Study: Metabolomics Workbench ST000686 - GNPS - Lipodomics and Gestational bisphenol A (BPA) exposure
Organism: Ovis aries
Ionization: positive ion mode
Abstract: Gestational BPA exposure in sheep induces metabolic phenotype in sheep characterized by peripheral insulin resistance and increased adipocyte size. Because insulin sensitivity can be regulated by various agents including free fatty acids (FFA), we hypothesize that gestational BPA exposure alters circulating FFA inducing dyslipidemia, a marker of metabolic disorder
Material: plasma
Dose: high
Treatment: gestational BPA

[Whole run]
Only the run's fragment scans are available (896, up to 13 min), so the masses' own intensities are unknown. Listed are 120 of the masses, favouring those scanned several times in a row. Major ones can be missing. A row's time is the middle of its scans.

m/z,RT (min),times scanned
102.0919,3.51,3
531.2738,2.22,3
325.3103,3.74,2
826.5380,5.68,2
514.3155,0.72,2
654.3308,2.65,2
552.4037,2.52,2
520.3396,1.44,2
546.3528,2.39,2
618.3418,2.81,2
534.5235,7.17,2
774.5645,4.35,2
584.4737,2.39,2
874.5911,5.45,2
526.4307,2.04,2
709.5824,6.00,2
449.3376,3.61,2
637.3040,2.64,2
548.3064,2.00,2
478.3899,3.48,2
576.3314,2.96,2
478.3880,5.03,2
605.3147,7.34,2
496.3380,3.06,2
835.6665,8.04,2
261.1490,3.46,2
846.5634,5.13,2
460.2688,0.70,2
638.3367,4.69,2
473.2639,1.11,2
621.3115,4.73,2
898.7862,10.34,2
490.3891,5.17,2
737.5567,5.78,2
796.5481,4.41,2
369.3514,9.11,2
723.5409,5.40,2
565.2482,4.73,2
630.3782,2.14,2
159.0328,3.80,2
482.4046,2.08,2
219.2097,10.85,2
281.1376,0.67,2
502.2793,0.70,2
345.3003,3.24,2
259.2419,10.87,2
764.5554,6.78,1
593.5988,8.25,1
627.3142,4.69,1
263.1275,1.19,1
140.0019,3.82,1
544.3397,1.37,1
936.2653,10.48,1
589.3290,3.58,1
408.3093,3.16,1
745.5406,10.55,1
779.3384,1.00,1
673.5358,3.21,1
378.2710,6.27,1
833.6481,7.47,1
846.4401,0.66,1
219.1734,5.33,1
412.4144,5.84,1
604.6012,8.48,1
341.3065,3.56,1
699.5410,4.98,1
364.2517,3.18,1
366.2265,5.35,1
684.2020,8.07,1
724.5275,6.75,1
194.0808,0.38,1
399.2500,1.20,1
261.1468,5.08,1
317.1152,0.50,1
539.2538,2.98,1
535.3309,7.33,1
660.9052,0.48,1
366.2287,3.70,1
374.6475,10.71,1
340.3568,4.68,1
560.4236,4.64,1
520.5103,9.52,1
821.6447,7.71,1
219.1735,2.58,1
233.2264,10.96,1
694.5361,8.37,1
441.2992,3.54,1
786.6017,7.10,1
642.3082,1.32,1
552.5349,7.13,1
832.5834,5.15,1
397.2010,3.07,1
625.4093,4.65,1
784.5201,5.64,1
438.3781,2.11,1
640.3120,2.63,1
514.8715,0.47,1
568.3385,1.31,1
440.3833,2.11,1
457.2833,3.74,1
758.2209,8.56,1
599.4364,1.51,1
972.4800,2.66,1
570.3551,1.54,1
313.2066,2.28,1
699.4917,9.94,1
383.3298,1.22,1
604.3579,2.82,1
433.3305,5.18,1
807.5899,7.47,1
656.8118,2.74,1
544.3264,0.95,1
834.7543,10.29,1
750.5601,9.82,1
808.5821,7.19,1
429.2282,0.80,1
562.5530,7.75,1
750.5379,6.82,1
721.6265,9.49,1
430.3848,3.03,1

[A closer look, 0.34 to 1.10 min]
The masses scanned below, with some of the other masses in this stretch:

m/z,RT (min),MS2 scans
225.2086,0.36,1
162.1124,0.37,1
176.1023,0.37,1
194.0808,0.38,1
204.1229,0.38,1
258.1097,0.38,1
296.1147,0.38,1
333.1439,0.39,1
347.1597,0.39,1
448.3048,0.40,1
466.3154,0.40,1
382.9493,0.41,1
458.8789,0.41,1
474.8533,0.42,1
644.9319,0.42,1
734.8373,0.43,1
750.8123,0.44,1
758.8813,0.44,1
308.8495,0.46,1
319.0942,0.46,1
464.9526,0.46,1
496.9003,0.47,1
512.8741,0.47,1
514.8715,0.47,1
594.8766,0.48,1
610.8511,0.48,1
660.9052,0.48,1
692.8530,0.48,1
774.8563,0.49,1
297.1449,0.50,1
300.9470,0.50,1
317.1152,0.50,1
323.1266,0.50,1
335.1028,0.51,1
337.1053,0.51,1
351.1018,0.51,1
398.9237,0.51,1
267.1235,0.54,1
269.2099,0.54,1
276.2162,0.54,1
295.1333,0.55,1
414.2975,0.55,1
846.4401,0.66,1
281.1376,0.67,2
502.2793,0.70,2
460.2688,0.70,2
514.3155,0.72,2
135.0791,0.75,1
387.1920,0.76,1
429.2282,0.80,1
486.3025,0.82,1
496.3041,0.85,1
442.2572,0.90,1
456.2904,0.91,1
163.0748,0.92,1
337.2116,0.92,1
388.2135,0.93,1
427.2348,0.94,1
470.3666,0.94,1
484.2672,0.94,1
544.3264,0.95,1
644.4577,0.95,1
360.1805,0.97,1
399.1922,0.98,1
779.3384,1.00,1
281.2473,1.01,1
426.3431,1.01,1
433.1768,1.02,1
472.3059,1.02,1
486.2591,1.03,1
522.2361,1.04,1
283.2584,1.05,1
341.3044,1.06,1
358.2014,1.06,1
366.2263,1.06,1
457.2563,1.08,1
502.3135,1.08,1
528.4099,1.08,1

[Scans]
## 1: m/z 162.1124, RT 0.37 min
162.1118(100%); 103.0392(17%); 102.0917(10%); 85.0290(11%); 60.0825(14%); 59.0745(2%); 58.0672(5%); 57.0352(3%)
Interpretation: Fragment formulas: 103.0392 C4H7O3+, 102.0917 C5H12NO+, 85.0290 C4H5O2+. The ion is C7H16NO3+. Class: Organonitrogen compounds.

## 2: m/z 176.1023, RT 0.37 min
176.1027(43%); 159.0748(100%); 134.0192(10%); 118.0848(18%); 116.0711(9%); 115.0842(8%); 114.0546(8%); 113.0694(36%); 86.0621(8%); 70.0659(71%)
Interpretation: Assigned product ions: 159.0748 C6H11N2O3+, 70.0659 C4H8N+. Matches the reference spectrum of Citrulline. Formula C6H13N3O3, ion [M+H]+, structure C(=N)(O)NCCCC(N)C(=O)O. Class: Carboxylic acids and derivatives.

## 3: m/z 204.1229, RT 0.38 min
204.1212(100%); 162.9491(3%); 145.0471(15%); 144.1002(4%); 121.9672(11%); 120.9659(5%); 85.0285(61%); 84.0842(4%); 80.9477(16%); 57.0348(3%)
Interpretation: Peaks explained: 144.1002 C7H14NO2+, 85.0285 C4H5O2+. The ion is C9H18NO4+.

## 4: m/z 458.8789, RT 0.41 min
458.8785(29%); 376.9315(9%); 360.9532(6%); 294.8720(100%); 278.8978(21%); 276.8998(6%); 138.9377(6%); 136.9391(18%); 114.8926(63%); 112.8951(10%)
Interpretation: Likely inorganic or metal-containing ion.

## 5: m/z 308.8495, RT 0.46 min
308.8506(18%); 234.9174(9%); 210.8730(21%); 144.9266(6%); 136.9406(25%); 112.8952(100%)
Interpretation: Likely inorganic or metal-containing ion.

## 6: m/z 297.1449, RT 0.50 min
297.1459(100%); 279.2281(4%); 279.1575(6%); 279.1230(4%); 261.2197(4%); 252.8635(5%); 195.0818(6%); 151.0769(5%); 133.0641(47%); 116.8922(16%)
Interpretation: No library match. No formula scored well.

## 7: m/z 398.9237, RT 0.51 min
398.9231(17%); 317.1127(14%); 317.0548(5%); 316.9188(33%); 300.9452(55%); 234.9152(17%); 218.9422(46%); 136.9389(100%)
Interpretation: Likely inorganic or metal-containing ion.

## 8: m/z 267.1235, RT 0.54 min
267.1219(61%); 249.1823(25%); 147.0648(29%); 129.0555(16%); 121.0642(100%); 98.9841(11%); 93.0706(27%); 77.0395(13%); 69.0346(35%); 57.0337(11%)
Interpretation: Fragments: 147.0648 C6H11O4+, 121.0642 C8H9O+. The ion is C14H19O5+.
Candidates for C14H20O6 [M+H-H2O]+, with the chance of each: Cc1ccc(C2OC(CO)C(O)C(C(O)CO)O2)cc1, p=0.06; Cc1ccc(C2OCC(O)C(C(O)C(O)CO)O2)cc1, p=0.06; other, p=0.88

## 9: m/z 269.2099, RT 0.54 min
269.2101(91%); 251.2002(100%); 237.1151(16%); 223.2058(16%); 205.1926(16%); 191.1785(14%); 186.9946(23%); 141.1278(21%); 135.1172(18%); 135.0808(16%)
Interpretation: Assigned product ions: 251.2002 C16H27O2+, 141.1278 C9H17O+. Ion formula probably C16H29O3+.

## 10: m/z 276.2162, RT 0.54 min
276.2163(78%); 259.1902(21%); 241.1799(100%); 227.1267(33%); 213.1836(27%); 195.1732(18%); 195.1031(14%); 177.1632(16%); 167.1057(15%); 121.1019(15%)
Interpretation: The ion is C14H30NO4+.

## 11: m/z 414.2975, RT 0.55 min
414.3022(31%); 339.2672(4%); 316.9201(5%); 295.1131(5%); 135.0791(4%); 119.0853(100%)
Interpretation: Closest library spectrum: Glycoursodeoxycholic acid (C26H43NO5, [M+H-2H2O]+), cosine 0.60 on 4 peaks; too weak to name it. No formula scored well. Fragments with one fitting formula: 119.0853 C9H11+.

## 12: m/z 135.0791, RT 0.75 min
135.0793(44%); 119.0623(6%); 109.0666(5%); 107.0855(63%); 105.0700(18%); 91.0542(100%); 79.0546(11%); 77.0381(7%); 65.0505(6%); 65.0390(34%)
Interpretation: Peaks explained: 107.0855 C8H11+, 105.0700 C8H9+, 91.0542 C7H7+, 65.0390 C5H5+. Ion C9H11O+, likely [M+H]+ of C9H10O; structure open. Class: Benzene and substituted derivatives.
Candidates for C9H10O [M+H]+, with the chance of each: 3,4-Dimethylbenzaldehyde, Cc1ccc(C=O)cc1C, p=0.10; 2,4-Dimethylbenzaldehyde, Cc1ccc(C=O)c(C)c1, p=0.10; other, p=0.80

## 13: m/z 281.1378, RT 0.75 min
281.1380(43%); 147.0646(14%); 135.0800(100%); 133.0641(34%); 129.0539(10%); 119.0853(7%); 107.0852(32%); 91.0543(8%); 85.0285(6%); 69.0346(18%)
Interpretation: Peaks explained: 147.0646 C6H11O4+, 135.0800 C9H11O+, 133.0641 C9H9O+, 107.0852 C8H11+. The ion is C15H21O5+.

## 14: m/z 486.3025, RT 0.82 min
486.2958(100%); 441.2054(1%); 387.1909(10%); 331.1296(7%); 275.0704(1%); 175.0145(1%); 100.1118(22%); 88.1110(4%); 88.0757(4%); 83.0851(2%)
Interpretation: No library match. No formula scored well. Fragments with one fitting formula: 100.1118 C6H14N+, 88.1110 C5H14N+, 88.0757 C4H10NO+, 83.0851 C6H11+.

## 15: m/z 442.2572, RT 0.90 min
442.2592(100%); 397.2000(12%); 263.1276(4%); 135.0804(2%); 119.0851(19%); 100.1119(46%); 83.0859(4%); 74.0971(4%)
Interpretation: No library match. Ranked ion formulas (unconfirmed): C19H41NO8P+, score 0.39; C26H36NO5+, score 0.30. Neutral losses: C2H7N to 397.2000. Fragments with one fitting formula: 119.0851 C9H11+, 100.1119 C6H14N+, 83.0859 C6H11+, 74.0971 C4H12N+.

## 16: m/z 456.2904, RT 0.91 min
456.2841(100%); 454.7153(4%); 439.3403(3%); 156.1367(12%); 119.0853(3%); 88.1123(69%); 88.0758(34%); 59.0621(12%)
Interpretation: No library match. Ranked ion formulas (unconfirmed): C31H38NO2+, score 0.36. Fragments with one fitting formula: 88.1123 C5H14N+, 88.0758 C4H10NO+.

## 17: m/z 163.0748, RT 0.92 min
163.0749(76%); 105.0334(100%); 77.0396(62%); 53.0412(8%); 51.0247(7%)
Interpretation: Ion formula probably C10H11O2+. This spectrum alone may not be enough to confirm it.
Candidates for C10H10O2 [M+H]+, with the chance of each: Allyl benzoate, C=CCOC(=O)c1ccccc1, p=0.20; Benzoylacetone, CC(=O)CC(=O)c1ccccc1, p=0.04; cyclopropyl benzoate, O=C(OC1CC1)c1ccccc1, p=0.03; other, p=0.73

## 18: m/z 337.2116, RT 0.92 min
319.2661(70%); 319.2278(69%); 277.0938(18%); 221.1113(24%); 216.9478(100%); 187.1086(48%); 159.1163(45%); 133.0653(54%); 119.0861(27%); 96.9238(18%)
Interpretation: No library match. No formula scored well. Fragments with one fitting formula: 159.1163 C12H15+, 119.0861 C9H11+.

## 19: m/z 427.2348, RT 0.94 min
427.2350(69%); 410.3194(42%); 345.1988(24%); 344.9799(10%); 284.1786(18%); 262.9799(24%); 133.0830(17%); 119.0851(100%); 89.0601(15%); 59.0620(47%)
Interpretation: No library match. No formula scored well. Fragments with one fitting formula: 119.0851 C9H11+, 89.0601 C4H9O2+.

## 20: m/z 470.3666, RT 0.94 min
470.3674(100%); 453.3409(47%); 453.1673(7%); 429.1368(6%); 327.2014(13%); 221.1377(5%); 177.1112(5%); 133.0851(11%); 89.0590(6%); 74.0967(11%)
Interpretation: Assigned ions: 453.3409 C23H49O8+, 327.2014 C14H31O8+, 133.0851 C6H13O3+. Ion formula probably C23H52NO8+.

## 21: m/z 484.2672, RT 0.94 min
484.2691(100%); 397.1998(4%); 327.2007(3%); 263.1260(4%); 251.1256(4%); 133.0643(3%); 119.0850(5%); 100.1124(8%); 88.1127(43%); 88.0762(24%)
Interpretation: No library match. Ranked ion formulas (unconfirmed): C21H43NO9P+, score 0.50; C28H38NO6+, score 0.11; C26H39NNaO6+, score 0.09. Fragments with one fitting formula: 119.0850 C9H11+, 100.1124 C6H14N+, 88.1127 C5H14N+, 88.0762 C4H10NO+.

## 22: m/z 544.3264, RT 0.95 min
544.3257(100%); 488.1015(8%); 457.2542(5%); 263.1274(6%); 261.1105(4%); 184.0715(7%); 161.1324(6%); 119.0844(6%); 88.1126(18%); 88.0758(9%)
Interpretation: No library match. No formula scored well. Fragments with one fitting formula: 161.1324 C12H17+, 88.1126 C5H14N+, 88.0758 C4H10NO+.

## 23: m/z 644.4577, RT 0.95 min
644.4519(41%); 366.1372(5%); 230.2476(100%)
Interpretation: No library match. Ranked ion formulas (unconfirmed): C31H66NO12+, score 0.49.

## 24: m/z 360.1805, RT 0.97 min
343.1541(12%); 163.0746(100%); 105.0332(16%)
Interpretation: Assigned ions: 343.1541 C20H23O5+, 163.0746 C10H11O2+, 105.0332 C7H5O+. [M+NH4]+ of C20H22O5; a weak lead is Di(propylene glycol) dibenzoate, CC(COCC(C)OC(=O)c1ccccc1)OC(=O)c1ccccc1 or something close to it.
Candidates for C20H22O5 [M+NH4]+, with the chance of each: Di(propylene glycol) dibenzoate, CC(COCC(C)OC(=O)c1ccccc1)OC(=O)c1ccccc1, p=0.29; 2-(2-benzoyloxypropoxy)propyl benzoate, CC(COC(=O)c1ccccc1)OCC(C)OC(=O)c1ccccc1, p=0.10; 2-(1-benzoyloxypropan-2-yloxy)propyl benzoate, CC(COC(=O)c1ccccc1)OC(C)COC(=O)c1ccccc1, p=0.08; 3-(3-benzoyloxypropoxy)propyl benzoate, O=C(OCCCOCCCOC(=O)c1ccccc1)c1ccccc1, p=0.07; other, p=0.46

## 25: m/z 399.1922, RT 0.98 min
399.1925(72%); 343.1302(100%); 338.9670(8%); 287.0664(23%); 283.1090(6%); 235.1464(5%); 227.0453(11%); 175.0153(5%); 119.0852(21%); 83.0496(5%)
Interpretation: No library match. Ranked ion formulas (unconfirmed): C20H32O6P+, score 0.17. Neutral losses: C4H8 to 343.1302. Fragments with one fitting formula: 119.0852 C9H11+.

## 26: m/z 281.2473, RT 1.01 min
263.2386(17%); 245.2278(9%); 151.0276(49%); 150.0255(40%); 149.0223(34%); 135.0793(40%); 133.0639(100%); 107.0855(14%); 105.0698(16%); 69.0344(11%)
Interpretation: The ion is C18H33O2+. Another ion of the same compound would help confirm this.

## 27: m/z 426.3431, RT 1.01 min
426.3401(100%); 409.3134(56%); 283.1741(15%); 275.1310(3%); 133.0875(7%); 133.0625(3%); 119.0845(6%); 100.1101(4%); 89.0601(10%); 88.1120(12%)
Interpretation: The ion is C21H48NO7+. Class: Organooxygen compounds.

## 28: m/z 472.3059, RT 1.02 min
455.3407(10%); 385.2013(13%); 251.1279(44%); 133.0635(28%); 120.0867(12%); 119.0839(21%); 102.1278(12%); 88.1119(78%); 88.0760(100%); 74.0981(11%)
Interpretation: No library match. No formula scored well. Fragments with one fitting formula: 102.1278 C6H16N+, 88.1119 C5H14N+, 88.0760 C4H10NO+.

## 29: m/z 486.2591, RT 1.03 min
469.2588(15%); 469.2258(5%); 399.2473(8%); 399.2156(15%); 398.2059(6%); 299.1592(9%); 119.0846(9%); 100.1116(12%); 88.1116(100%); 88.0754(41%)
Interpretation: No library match. No formula scored well. Fragments with one fitting formula: 119.0846 C9H11+, 100.1116 C6H14N+, 88.1116 C5H14N+, 88.0754 C4H10NO+.

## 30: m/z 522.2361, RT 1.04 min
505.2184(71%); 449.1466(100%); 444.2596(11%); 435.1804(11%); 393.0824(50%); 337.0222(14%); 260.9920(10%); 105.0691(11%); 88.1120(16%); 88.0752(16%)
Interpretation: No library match. No formula scored well. Fragments with one fitting formula: 105.0691 C8H9+, 88.1120 C5H14N+, 88.0752 C4H10NO+.

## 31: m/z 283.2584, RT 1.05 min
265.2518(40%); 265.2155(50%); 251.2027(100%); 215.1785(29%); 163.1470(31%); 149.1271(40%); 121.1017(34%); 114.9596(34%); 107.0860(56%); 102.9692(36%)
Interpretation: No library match. No formula scored well.

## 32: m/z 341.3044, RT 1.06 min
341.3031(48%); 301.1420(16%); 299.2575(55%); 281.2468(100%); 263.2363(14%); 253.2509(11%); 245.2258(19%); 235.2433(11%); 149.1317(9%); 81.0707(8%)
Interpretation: Peaks explained: 299.2575 C18H35O3+, 281.2468 C18H33O2+, 245.2258 C18H29+. Ion C21H41O3+, likely [M+H]+ of C21H40O3; structure open.

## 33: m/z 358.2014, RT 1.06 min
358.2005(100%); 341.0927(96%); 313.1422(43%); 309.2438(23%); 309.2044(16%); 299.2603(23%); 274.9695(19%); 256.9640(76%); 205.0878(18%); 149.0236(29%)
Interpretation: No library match. No formula scored well. Neutral losses: C2H7N to 313.1422.

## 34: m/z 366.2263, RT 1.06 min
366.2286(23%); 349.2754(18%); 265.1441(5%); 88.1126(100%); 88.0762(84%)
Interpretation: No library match. Ranked ion formulas (unconfirmed): C20H32NO5+, score 0.41. Fragments with one fitting formula: 88.1126 C5H14N+, 88.0762 C4H10NO+.

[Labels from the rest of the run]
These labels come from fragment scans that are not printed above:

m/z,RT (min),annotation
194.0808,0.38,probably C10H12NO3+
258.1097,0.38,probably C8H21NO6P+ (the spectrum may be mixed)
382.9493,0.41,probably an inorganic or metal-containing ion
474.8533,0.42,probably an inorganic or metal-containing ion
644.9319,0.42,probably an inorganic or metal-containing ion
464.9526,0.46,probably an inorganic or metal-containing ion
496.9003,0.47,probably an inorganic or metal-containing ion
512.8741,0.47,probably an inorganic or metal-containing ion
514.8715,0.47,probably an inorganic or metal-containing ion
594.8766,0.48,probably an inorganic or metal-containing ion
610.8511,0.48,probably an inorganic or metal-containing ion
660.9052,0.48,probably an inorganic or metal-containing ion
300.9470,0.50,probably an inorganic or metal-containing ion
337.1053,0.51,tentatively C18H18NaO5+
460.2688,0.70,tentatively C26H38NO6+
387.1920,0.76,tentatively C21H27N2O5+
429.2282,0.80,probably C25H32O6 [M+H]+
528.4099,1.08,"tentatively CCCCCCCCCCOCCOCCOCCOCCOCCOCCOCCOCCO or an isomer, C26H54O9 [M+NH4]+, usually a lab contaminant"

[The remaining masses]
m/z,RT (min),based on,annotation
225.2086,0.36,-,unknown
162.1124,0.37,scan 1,C7H16NO3+
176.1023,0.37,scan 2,"putatively Citrulline, C6H13N3O3 [M+H]+"
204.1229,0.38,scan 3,C9H18NO4+
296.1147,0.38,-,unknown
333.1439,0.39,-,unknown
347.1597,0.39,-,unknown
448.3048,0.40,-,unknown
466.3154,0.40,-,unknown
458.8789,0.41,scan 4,probably an inorganic or metal-containing ion
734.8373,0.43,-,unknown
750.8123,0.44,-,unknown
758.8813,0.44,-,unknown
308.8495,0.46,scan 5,probably an inorganic or metal-containing ion
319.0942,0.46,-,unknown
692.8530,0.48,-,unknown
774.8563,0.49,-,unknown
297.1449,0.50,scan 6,unknown
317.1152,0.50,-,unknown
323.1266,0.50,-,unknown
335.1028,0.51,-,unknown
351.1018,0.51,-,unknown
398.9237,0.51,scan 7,probably an inorganic or metal-containing ion
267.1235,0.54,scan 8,C14H19O5+
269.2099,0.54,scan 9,tentatively C16H29O3+
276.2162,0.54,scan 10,C14H30NO4+
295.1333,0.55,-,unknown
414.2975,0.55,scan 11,unknown
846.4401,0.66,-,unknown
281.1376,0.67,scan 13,C15H21O5+
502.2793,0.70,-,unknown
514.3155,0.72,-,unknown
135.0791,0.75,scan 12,probably C9H10O [M+H]+
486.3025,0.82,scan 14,unknown
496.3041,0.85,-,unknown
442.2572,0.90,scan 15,unknown
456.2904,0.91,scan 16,unknown
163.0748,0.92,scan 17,tentatively C10H11O2+
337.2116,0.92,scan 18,unknown
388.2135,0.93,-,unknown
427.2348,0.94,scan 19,unknown
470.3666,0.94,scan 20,tentatively C23H52NO8+
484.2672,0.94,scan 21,unknown
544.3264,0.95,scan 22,unknown
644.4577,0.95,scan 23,unknown
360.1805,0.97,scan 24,"tentatively Di(propylene glycol) dibenzoate or an isomer, C20H22O5 [M+NH4]+, usually a lab contaminant"
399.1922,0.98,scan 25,unknown
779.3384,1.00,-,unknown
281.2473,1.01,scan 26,probably C18H33O2+
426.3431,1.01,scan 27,C21H48NO7+
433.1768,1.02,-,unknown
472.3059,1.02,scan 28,unknown
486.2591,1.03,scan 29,unknown
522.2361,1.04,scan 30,unknown
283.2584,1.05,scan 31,unknown
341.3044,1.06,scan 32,probably C21H40O3 [M+H]+
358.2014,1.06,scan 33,unknown
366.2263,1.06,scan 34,unknown
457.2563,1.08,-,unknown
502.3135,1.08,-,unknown